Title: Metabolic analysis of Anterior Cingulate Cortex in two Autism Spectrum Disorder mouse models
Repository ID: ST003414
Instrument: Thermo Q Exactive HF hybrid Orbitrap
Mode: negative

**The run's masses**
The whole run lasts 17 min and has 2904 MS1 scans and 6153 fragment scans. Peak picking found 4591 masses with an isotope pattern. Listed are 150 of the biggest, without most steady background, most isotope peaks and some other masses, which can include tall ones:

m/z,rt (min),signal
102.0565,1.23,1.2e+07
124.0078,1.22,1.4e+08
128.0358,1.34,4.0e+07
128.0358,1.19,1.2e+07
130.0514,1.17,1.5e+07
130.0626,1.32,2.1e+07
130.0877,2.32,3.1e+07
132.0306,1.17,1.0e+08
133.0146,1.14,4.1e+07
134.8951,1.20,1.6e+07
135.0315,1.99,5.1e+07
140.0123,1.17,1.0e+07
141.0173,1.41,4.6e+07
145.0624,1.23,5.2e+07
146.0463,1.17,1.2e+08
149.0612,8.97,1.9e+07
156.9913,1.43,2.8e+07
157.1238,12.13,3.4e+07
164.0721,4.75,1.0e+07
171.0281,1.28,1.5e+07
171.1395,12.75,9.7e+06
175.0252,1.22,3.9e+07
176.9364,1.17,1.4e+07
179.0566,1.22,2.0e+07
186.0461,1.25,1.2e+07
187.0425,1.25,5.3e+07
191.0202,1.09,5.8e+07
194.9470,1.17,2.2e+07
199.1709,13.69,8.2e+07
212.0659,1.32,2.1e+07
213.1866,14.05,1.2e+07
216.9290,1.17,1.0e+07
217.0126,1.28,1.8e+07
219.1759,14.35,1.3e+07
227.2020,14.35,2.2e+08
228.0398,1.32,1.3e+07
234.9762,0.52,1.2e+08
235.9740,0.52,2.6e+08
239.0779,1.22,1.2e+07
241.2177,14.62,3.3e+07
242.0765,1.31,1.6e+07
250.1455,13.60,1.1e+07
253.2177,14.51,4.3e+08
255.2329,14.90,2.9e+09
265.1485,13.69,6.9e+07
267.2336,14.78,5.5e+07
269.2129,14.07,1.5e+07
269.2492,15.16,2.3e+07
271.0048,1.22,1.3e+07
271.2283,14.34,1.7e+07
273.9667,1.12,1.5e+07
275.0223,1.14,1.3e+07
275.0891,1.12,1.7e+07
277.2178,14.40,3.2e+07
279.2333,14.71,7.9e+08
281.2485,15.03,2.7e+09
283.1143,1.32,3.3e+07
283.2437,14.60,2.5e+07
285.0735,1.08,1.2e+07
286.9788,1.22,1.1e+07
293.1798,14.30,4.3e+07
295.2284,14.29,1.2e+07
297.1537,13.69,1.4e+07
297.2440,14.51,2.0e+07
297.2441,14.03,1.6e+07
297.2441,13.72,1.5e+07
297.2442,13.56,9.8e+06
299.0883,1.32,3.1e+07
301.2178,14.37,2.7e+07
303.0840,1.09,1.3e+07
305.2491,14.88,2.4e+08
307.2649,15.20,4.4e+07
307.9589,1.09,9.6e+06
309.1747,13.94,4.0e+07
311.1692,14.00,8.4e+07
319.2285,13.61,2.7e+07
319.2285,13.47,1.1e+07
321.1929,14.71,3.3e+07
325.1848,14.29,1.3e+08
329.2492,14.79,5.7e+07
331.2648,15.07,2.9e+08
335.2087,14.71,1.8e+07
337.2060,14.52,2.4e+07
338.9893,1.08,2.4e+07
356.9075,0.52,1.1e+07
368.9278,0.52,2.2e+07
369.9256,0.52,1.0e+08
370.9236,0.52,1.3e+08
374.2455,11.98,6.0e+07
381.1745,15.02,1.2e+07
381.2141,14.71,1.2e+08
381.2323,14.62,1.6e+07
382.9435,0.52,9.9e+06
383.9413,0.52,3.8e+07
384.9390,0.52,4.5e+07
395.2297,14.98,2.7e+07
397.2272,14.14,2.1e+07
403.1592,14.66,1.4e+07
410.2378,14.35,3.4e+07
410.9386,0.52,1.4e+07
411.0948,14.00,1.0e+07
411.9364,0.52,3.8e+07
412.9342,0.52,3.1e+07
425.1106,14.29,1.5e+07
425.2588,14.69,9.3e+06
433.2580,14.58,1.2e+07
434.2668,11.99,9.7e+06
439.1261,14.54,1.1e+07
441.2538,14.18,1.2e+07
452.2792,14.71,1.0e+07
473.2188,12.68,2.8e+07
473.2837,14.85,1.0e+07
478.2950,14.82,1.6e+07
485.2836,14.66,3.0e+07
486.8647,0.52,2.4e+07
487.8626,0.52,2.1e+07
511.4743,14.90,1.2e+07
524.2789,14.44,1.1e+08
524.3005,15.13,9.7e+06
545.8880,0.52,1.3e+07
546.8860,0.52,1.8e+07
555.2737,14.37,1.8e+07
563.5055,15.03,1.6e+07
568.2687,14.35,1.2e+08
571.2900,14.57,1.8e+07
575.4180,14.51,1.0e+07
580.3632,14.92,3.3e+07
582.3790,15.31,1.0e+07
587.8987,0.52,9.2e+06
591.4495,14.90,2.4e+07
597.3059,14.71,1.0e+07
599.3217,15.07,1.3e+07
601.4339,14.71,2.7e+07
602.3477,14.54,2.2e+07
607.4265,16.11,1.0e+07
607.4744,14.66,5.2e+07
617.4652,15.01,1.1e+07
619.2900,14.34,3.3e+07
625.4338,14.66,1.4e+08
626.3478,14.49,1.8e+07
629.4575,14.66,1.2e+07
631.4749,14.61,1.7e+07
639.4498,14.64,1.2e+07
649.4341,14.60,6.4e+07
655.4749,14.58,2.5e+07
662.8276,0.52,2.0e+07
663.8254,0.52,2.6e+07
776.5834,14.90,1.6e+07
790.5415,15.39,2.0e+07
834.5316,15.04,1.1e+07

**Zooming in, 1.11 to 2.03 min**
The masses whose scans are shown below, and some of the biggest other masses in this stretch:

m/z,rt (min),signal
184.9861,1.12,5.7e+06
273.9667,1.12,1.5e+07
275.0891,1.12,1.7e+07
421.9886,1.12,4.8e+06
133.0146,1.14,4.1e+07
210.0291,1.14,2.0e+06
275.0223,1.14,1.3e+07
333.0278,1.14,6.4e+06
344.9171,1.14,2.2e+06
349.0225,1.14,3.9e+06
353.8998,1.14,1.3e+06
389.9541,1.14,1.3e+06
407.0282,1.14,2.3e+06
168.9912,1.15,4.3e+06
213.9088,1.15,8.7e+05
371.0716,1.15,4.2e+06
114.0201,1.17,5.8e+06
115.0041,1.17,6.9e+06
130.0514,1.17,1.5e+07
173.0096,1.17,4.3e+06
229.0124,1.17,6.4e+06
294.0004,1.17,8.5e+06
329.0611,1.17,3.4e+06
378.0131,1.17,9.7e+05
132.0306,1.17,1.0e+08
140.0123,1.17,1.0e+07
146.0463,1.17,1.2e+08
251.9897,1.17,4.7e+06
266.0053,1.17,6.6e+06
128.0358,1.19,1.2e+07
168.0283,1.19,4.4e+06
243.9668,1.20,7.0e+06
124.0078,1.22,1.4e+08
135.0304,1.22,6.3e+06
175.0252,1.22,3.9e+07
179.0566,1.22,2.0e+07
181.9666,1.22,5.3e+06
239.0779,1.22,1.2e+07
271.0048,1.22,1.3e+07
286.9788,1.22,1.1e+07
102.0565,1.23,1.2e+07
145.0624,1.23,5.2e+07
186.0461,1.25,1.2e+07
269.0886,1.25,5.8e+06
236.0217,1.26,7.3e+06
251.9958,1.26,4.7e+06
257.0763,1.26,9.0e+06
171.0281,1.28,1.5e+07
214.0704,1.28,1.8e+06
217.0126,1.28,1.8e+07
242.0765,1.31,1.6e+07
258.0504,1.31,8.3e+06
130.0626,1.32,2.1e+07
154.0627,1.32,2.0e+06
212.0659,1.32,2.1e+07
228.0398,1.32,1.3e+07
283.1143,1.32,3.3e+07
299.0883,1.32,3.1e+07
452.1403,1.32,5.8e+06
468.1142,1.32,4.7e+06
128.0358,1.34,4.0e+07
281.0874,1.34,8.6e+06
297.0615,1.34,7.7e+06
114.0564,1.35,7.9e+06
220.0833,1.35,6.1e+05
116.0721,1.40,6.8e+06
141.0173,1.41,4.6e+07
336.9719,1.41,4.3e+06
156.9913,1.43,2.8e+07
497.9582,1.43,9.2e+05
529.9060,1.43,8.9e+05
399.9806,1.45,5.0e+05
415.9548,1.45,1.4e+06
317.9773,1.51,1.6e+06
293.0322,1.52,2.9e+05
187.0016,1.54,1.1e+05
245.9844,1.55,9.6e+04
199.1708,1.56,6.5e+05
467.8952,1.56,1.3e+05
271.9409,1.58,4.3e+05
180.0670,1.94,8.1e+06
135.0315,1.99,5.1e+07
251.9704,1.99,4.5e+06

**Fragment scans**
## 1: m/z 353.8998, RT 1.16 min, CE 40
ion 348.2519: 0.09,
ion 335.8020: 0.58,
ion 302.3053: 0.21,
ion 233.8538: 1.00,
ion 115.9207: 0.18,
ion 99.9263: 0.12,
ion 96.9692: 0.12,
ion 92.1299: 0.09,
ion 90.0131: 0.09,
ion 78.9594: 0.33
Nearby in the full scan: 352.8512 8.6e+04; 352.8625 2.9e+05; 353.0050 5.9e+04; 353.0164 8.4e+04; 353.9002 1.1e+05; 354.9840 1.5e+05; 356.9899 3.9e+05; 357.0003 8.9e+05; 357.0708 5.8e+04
Reads as inorganic or metal-containing ion.

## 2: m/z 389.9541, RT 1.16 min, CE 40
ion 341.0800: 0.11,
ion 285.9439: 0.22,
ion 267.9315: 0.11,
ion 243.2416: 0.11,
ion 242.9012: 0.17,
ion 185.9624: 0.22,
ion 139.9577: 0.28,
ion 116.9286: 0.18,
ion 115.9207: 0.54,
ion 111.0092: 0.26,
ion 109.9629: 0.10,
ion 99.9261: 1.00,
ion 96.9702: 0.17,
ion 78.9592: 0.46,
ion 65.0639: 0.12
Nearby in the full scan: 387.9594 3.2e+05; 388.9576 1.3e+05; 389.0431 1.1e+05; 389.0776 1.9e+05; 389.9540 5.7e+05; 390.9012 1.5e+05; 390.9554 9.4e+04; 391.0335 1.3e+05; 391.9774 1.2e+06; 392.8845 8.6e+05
Reads as inorganic or metal-containing ion.

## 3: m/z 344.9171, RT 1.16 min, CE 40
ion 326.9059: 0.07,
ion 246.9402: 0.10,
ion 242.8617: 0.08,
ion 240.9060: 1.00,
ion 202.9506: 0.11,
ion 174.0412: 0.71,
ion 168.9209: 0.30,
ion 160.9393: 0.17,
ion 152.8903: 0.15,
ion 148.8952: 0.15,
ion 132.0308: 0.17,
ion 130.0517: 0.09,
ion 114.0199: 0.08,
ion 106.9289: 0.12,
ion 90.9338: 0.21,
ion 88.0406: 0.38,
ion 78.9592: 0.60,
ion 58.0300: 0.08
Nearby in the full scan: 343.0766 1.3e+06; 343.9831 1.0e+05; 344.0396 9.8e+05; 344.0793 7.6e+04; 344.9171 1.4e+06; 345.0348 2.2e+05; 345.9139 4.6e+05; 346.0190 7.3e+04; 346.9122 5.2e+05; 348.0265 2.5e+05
Reads as inorganic or metal-containing ion.

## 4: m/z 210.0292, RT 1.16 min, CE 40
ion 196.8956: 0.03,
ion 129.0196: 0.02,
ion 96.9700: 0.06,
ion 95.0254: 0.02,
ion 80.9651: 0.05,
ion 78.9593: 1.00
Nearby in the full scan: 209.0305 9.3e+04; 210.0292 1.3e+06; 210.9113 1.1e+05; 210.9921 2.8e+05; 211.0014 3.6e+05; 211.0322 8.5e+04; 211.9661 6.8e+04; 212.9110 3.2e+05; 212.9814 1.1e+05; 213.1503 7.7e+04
[M-H]- of C4H10N3O5P, probably Phosphocreatine, CN(CC(=O)O)C(=N)NP(=O)(O)O. Class: Carboxylic acids and derivatives.
Structure candidates for C4H10N3O5P [M-H]-, most likely first:
  Phosphocreatine, CN(CC(=O)O)C(=N)NP(=O)(O)O 86%
  none of these 14%
Peak formulas, by exact mass:
  96.9700 H2O4P- dihydrogen phosphate
  78.9593 O3P- metaphosphate

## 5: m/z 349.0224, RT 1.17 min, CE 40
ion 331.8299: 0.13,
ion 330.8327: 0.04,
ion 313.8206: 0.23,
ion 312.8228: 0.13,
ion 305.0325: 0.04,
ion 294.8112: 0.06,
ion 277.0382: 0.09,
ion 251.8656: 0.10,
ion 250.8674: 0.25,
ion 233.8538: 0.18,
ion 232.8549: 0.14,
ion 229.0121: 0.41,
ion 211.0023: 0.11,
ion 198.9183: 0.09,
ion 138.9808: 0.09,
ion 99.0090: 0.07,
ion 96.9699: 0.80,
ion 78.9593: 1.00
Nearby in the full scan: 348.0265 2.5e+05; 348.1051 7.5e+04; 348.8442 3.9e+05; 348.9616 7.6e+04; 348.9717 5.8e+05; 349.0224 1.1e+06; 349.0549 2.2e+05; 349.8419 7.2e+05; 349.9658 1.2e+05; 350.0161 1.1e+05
Reads as inorganic or metal-containing ion. The spectrum may be mixed.

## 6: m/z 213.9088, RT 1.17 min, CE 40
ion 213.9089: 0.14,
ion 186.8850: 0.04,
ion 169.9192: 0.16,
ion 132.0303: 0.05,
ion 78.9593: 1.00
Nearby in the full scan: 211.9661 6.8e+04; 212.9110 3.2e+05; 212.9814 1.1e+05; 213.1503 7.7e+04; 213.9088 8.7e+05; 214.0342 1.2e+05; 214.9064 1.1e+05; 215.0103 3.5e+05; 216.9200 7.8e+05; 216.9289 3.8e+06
Reads as inorganic or metal-containing ion.

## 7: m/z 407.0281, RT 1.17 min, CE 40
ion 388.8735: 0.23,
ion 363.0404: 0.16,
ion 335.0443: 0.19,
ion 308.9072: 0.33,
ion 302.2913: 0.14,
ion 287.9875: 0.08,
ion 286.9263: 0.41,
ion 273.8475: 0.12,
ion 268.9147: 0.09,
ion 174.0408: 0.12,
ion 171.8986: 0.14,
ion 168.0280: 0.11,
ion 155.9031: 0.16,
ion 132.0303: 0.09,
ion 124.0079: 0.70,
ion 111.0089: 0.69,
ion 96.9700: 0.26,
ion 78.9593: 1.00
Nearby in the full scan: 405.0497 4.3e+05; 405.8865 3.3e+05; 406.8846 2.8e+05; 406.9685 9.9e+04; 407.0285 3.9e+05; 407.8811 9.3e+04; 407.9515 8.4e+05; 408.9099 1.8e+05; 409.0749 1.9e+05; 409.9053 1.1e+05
Reads as inorganic or metal-containing ion.

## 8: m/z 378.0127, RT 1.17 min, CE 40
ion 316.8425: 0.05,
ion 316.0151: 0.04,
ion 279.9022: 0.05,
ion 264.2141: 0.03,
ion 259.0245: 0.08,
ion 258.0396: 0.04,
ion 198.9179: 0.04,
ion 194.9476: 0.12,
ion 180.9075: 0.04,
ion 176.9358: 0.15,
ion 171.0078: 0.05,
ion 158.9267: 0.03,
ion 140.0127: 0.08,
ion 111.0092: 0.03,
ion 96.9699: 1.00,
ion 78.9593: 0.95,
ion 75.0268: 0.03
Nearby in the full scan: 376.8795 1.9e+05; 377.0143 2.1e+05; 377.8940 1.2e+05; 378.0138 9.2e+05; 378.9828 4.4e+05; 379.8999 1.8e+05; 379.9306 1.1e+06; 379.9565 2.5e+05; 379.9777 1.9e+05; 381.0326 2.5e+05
Reads as inorganic or metal-containing ion.

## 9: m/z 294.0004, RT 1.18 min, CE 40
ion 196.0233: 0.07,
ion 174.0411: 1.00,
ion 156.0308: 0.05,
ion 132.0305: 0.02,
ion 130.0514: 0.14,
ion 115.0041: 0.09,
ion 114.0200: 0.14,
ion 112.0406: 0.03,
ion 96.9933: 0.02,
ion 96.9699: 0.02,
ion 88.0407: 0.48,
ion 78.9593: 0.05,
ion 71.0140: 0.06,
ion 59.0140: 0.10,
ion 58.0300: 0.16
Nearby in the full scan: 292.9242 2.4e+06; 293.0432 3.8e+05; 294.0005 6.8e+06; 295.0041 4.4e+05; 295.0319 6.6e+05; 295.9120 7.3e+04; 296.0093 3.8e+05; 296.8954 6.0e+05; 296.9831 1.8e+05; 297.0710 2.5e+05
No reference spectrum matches. No confident formula.

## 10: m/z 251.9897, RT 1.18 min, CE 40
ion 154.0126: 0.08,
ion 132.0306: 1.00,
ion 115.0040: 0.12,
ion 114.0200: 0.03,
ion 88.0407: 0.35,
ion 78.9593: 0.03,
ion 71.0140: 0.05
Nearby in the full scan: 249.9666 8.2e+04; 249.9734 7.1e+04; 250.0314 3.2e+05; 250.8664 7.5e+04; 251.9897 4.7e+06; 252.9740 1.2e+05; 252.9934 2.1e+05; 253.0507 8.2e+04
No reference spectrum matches. No confident formula.

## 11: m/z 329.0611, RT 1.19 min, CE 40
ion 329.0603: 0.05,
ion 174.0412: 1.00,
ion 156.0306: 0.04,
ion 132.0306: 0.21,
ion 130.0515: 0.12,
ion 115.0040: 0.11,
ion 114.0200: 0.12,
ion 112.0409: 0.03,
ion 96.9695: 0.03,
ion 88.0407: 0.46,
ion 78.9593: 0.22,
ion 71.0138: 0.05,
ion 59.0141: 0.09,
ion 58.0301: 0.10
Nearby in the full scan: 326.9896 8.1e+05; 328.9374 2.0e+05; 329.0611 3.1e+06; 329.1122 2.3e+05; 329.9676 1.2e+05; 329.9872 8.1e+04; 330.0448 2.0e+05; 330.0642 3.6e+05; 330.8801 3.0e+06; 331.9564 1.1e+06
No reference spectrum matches. No confident formula.

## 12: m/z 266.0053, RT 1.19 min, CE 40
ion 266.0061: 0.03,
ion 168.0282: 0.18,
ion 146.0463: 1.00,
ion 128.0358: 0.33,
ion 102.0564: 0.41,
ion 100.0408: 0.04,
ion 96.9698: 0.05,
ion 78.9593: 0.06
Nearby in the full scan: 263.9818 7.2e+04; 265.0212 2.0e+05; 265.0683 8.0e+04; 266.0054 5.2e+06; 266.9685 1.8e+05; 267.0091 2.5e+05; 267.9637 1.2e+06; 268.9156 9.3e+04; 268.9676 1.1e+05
Ion formula probably C5H10NNaO8P-. This ion alone may not settle the call.
Peak formulas, by exact mass:
  266.0061 C5H10NNaO8P- (precursor)
  168.0282 C5H7NNaO4- loss of H3PO4
  146.0463 C5H8NO4-
  128.0358 C5H6NO3-
  102.0564 C4H8NO2-
  96.9698 H2O4P-
  78.9593 O3P-

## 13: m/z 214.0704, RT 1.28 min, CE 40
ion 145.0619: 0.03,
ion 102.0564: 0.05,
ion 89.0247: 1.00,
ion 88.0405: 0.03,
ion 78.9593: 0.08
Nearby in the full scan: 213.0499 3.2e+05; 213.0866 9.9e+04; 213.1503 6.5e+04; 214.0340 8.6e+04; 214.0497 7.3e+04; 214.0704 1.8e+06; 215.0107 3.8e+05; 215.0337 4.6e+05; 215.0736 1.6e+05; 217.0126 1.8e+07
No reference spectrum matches. No confident formula.

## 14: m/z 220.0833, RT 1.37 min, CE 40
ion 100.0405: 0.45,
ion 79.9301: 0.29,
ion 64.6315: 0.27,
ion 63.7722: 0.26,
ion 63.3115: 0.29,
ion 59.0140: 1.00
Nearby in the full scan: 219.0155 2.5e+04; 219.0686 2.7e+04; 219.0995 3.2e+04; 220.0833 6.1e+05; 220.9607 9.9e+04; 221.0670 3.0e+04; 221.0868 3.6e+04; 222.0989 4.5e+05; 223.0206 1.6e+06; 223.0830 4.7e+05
[M-H]- of C8H15NO6; a weak lead is N-acetylglucosamine, CC(=O)NC1C(O)OC(CO)C(O)C1O or something close to it.
Structure candidates for C8H15NO6 [M-H]-, most likely first:
  N-acetylglucosamine, CC(=O)NC1C(O)OC(CO)C(O)C1O 34%
  N-Acetyl-D-Mannosamine, CC(=O)NC(C=O)C(O)C(O)C(O)CO 11%
  N-[(3,4,5,6-tetrahydroxyoxan-2-yl)methyl]acetamide, CC(=O)NCC1OC(O)C(O)C(O)C1O 4%
  none of these 51%
Peak formulas, by exact mass:
  100.0405 C4H6NO2-
  59.0140 C2H3O2-

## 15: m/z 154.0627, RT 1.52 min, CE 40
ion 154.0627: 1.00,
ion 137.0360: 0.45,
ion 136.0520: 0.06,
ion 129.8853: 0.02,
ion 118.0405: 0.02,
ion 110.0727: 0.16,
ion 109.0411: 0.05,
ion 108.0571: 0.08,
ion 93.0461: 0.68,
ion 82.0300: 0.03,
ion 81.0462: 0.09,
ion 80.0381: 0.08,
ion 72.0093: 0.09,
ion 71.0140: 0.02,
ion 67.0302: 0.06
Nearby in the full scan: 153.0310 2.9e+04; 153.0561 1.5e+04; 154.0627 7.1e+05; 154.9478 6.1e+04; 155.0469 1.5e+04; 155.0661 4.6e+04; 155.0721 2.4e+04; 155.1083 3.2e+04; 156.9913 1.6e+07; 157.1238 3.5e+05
histidine, C6H9N3O2, [M-H]-, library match (level 2). SMILES NC(Cc1c[nH]cn1)C(=O)O. Compound class: Organic acids and derivatives > Carboxylic acids and derivatives.
Peak formulas, by exact mass:
  154.0627 C6H8N3O2- (precursor)
  137.0360 C6H5N2O2- loss of NH3
  136.0520 C6H6N3O- loss of H2O
  118.0405 C6H4N3- loss of 2 H2O
  110.0727 C5H8N3- loss of CO2
  109.0411 C5H5N2O- loss of CH3NO
  108.0571 C5H6N3- loss of CH2O2
  93.0461 C5H5N2- loss of CH3NO2
  81.0462 C4H5N2- from *Cc1c[nH]cn1
  80.0381 C4H4N2-•
  72.0093 C2H2NO2- loss of C4H6N2
  67.0302 C3H3N2- loss of C3H5NO2

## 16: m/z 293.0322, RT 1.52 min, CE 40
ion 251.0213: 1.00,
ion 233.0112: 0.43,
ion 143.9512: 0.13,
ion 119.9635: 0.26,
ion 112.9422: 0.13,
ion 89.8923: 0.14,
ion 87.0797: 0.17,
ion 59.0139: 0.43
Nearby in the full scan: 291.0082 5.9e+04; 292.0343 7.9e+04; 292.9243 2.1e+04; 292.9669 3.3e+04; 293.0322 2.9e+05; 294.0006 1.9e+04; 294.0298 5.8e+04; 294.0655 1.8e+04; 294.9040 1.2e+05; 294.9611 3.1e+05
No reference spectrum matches. Ranked ion formulas (unconfirmed): C14H13O3S2- 0.17. Losses from the precursor: C2H2O to 251.0213, C2H4O2 to 233.0112.

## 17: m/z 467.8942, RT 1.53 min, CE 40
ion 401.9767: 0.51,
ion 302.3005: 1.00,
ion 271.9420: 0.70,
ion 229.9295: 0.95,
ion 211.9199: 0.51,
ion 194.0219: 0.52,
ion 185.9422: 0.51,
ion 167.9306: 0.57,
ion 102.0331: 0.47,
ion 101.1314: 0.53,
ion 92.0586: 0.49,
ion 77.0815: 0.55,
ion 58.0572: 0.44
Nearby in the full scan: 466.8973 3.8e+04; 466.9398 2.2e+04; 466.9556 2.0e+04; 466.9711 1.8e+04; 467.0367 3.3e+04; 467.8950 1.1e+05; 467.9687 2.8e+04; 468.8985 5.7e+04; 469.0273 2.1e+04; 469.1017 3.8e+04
Reads as inorganic or metal-containing ion. A better scan would help confirm this.

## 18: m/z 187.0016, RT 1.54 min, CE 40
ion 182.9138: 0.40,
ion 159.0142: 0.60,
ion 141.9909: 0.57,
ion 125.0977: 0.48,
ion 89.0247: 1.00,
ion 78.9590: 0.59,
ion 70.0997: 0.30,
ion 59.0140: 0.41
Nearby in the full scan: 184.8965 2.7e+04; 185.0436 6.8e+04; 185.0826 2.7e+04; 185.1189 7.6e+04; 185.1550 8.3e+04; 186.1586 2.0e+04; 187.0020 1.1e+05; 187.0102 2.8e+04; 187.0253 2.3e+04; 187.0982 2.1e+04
Ion formula probably C3H8O7P-. A better scan would help confirm this. Much of the strong signal is not assigned to this ion.

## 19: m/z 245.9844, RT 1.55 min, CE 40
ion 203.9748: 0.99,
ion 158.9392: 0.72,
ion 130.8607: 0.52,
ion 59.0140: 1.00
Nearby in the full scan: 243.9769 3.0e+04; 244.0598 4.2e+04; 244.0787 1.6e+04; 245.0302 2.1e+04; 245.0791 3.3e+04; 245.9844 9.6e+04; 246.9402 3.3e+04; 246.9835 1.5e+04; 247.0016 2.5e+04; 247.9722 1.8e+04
Reads as inorganic or metal-containing ion.

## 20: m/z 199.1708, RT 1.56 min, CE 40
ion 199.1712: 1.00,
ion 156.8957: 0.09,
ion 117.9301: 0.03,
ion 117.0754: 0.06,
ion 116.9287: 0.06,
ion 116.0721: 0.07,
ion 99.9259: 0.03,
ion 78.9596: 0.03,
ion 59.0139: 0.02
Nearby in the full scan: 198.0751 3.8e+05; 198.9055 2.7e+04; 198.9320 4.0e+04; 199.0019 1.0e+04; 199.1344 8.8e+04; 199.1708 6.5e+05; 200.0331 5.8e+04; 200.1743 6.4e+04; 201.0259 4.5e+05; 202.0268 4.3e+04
Composition C12H23O2-; not identified further.

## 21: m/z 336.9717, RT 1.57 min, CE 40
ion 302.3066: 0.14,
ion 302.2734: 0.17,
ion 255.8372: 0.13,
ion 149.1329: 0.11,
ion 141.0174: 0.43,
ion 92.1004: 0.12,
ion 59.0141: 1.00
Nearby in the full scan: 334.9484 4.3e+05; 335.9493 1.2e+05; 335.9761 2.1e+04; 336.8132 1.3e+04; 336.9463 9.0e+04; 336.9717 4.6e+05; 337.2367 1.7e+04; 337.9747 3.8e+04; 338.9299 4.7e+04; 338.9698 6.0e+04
Reads as salt cluster ion (C8H12O8NaK2-). A better scan would help confirm this.

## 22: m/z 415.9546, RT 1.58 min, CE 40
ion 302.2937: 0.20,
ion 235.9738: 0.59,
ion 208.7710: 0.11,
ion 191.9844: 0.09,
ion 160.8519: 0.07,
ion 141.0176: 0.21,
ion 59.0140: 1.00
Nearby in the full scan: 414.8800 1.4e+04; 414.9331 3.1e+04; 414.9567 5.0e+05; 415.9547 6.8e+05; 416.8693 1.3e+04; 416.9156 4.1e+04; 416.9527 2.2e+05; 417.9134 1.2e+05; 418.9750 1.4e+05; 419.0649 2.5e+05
Reads as salt cluster ion (C8H14NO10PNaK2-).

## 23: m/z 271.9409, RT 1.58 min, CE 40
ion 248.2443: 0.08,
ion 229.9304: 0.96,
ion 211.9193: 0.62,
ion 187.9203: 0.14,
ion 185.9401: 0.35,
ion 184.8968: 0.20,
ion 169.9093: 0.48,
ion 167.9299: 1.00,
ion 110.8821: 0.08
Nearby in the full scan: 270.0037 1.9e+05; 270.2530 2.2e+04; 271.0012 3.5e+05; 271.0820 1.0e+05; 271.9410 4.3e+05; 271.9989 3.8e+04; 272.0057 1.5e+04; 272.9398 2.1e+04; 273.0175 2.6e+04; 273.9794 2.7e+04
Reads as inorganic or metal-containing ion.

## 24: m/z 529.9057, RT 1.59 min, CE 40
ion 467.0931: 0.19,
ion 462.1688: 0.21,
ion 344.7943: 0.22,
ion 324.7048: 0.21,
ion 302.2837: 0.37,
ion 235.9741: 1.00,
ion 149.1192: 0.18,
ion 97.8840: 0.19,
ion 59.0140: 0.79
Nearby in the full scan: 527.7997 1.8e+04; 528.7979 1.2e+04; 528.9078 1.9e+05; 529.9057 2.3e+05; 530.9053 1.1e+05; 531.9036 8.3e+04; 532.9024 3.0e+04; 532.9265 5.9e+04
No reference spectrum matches. No confident formula.

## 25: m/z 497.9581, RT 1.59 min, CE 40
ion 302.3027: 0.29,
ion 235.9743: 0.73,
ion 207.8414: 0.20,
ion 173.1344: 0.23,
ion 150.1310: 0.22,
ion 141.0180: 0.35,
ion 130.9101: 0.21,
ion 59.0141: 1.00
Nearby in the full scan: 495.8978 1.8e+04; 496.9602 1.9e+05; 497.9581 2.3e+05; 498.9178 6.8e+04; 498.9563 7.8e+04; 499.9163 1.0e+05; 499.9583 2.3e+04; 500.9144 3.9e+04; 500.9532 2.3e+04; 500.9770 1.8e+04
Reads as salt cluster ion (C10H17NO12PNa2K2-).

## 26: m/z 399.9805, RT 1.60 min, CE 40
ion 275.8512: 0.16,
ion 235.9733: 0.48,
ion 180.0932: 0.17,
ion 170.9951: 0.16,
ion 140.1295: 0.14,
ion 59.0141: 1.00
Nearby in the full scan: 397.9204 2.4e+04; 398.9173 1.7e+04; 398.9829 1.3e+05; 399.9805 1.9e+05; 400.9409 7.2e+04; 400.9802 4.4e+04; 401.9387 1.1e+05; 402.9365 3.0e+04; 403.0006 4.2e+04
Reads as salt cluster ion (C8H14NO10PNa2K-). A better scan would help confirm this.

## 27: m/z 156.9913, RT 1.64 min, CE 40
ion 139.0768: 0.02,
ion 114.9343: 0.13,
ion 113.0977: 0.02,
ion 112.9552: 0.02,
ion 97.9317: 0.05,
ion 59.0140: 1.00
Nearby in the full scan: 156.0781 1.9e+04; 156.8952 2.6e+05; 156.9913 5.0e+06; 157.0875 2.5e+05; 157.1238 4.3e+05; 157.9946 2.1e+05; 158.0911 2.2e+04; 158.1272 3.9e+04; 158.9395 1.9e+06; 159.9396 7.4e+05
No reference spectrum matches. No confident formula. Losses from the precursor: H3PO4 to 59.0140.

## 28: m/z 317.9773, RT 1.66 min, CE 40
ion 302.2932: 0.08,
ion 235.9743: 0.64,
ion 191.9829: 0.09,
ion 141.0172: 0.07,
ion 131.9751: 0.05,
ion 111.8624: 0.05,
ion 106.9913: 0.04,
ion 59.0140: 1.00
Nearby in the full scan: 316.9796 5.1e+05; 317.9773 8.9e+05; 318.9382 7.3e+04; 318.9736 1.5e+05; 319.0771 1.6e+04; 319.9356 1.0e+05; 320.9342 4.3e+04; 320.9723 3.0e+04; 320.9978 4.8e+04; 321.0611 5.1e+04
Reads as salt cluster ion (C6H11NO8PNaK-). A better scan would help confirm this.

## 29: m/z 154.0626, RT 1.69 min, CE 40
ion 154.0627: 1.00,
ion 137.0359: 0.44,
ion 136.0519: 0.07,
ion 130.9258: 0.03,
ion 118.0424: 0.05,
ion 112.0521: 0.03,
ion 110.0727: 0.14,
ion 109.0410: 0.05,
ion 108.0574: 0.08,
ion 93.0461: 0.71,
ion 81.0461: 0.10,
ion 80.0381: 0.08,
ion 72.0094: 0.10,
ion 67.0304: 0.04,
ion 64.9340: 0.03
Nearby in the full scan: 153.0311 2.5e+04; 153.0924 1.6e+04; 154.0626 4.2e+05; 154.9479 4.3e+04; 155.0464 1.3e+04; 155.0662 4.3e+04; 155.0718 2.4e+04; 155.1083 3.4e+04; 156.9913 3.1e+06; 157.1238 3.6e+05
Level 2: histidine | C6H9N3O2 | [M-H]- | NC(Cc1c[nH]cn1)C(=O)O. (Organic acids and derivatives / Carboxylic acids and derivatives).
Peak formulas, by exact mass:
  154.0627 C6H8N3O2- (precursor)
  137.0359 C6H5N2O2- loss of NH3
  136.0519 C6H6N3O- loss of H2O
  118.0424 C6H4N3- loss of 2 H2O
  110.0727 C5H8N3- loss of CO2
  109.0410 C5H5N2O- loss of CH3NO
  108.0574 C5H6N3- loss of CH2O2
  93.0461 C5H5N2- loss of CH3NO2
  81.0461 C4H5N2- from *Cc1c[nH]cn1
  80.0381 C4H4N2-•
  72.0094 C2H2NO2- loss of C4H6N2
  67.0304 C3H3N2- loss of C3H5NO2

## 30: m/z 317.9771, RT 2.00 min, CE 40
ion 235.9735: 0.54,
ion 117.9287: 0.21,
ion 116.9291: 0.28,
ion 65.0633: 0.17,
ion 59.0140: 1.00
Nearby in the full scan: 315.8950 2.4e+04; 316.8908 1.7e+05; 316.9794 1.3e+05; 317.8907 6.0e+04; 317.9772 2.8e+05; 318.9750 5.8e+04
Reads as inorganic or metal-containing ion.

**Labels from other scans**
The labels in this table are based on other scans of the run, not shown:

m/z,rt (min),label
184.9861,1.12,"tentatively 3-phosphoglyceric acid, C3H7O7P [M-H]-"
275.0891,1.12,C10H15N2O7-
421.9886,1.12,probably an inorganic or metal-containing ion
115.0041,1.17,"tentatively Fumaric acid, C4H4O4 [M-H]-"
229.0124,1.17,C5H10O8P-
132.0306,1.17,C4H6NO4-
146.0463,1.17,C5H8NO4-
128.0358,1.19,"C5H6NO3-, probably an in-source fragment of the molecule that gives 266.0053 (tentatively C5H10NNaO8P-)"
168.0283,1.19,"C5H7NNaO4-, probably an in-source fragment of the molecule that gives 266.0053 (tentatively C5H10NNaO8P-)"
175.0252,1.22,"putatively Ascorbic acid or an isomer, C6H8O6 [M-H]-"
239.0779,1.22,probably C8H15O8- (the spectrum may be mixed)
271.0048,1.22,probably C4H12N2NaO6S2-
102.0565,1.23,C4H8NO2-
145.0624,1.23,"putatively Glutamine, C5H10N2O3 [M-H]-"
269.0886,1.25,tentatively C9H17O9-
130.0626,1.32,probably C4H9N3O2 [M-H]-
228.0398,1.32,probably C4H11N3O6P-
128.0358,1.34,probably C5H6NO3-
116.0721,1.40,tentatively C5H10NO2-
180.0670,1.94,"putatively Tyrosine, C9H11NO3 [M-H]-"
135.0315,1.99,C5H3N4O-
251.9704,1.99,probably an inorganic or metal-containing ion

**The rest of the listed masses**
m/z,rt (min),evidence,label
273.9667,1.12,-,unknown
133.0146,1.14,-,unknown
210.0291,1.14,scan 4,"likely Phosphocreatine, C4H10N3O5P [M-H]-"
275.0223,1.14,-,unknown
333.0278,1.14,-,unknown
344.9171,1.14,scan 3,probably an inorganic or metal-containing ion
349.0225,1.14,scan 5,probably an inorganic or metal-containing ion
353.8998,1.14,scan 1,probably an inorganic or metal-containing ion
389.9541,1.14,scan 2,probably an inorganic or metal-containing ion
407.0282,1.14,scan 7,probably an inorganic or metal-containing ion
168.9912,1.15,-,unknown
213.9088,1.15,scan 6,probably an inorganic or metal-containing ion
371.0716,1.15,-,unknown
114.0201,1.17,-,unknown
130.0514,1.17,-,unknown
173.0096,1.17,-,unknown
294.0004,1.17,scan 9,unknown
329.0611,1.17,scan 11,unknown
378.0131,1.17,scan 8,probably an inorganic or metal-containing ion
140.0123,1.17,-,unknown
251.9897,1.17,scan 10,unknown
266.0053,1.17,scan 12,tentatively C5H10NNaO8P-
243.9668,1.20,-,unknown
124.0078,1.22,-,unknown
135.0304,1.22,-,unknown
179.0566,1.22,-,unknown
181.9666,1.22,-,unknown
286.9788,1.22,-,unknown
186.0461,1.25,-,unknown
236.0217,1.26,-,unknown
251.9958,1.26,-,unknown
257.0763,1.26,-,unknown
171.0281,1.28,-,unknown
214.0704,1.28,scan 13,unknown
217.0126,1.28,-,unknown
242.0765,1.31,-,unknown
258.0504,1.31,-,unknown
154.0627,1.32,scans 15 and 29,"putatively histidine, C6H9N3O2 [M-H]-"
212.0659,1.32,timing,probably [M-H+CH3COONa]- of the molecule that gives 130.0626 (C4H9N3O2)
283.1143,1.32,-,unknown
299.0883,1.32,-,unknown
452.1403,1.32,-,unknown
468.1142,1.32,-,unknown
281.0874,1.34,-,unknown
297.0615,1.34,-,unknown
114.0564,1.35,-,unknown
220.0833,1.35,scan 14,"tentatively N-acetylglucosamine or an isomer, C8H15NO6 [M-H]-"
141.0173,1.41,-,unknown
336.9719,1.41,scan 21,probably a salt cluster ion
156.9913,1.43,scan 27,unknown
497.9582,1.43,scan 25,probably a salt cluster ion
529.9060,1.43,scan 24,unknown
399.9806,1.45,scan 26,probably a salt cluster ion
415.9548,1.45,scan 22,probably a salt cluster ion
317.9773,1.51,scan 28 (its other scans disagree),probably a salt cluster ion
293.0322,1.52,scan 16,unknown
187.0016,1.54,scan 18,tentatively C3H8O7P- (the spectrum may be mixed)
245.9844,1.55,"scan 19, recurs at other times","probably an inorganic or metal-containing ion (perhaps background, or a peak's tail)"
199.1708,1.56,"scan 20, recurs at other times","probably C12H23O2- (perhaps background, or a peak's tail)"
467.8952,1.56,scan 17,probably an inorganic or metal-containing ion
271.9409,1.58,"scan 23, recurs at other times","probably an inorganic or metal-containing ion (perhaps background, or a peak's tail)"

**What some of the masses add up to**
- At 1.32 min, 2 masses probably come from one molecule, C4H9N3O2: 130.0626 [M-H]- and 212.0659 [M-H+CH3COONa]-.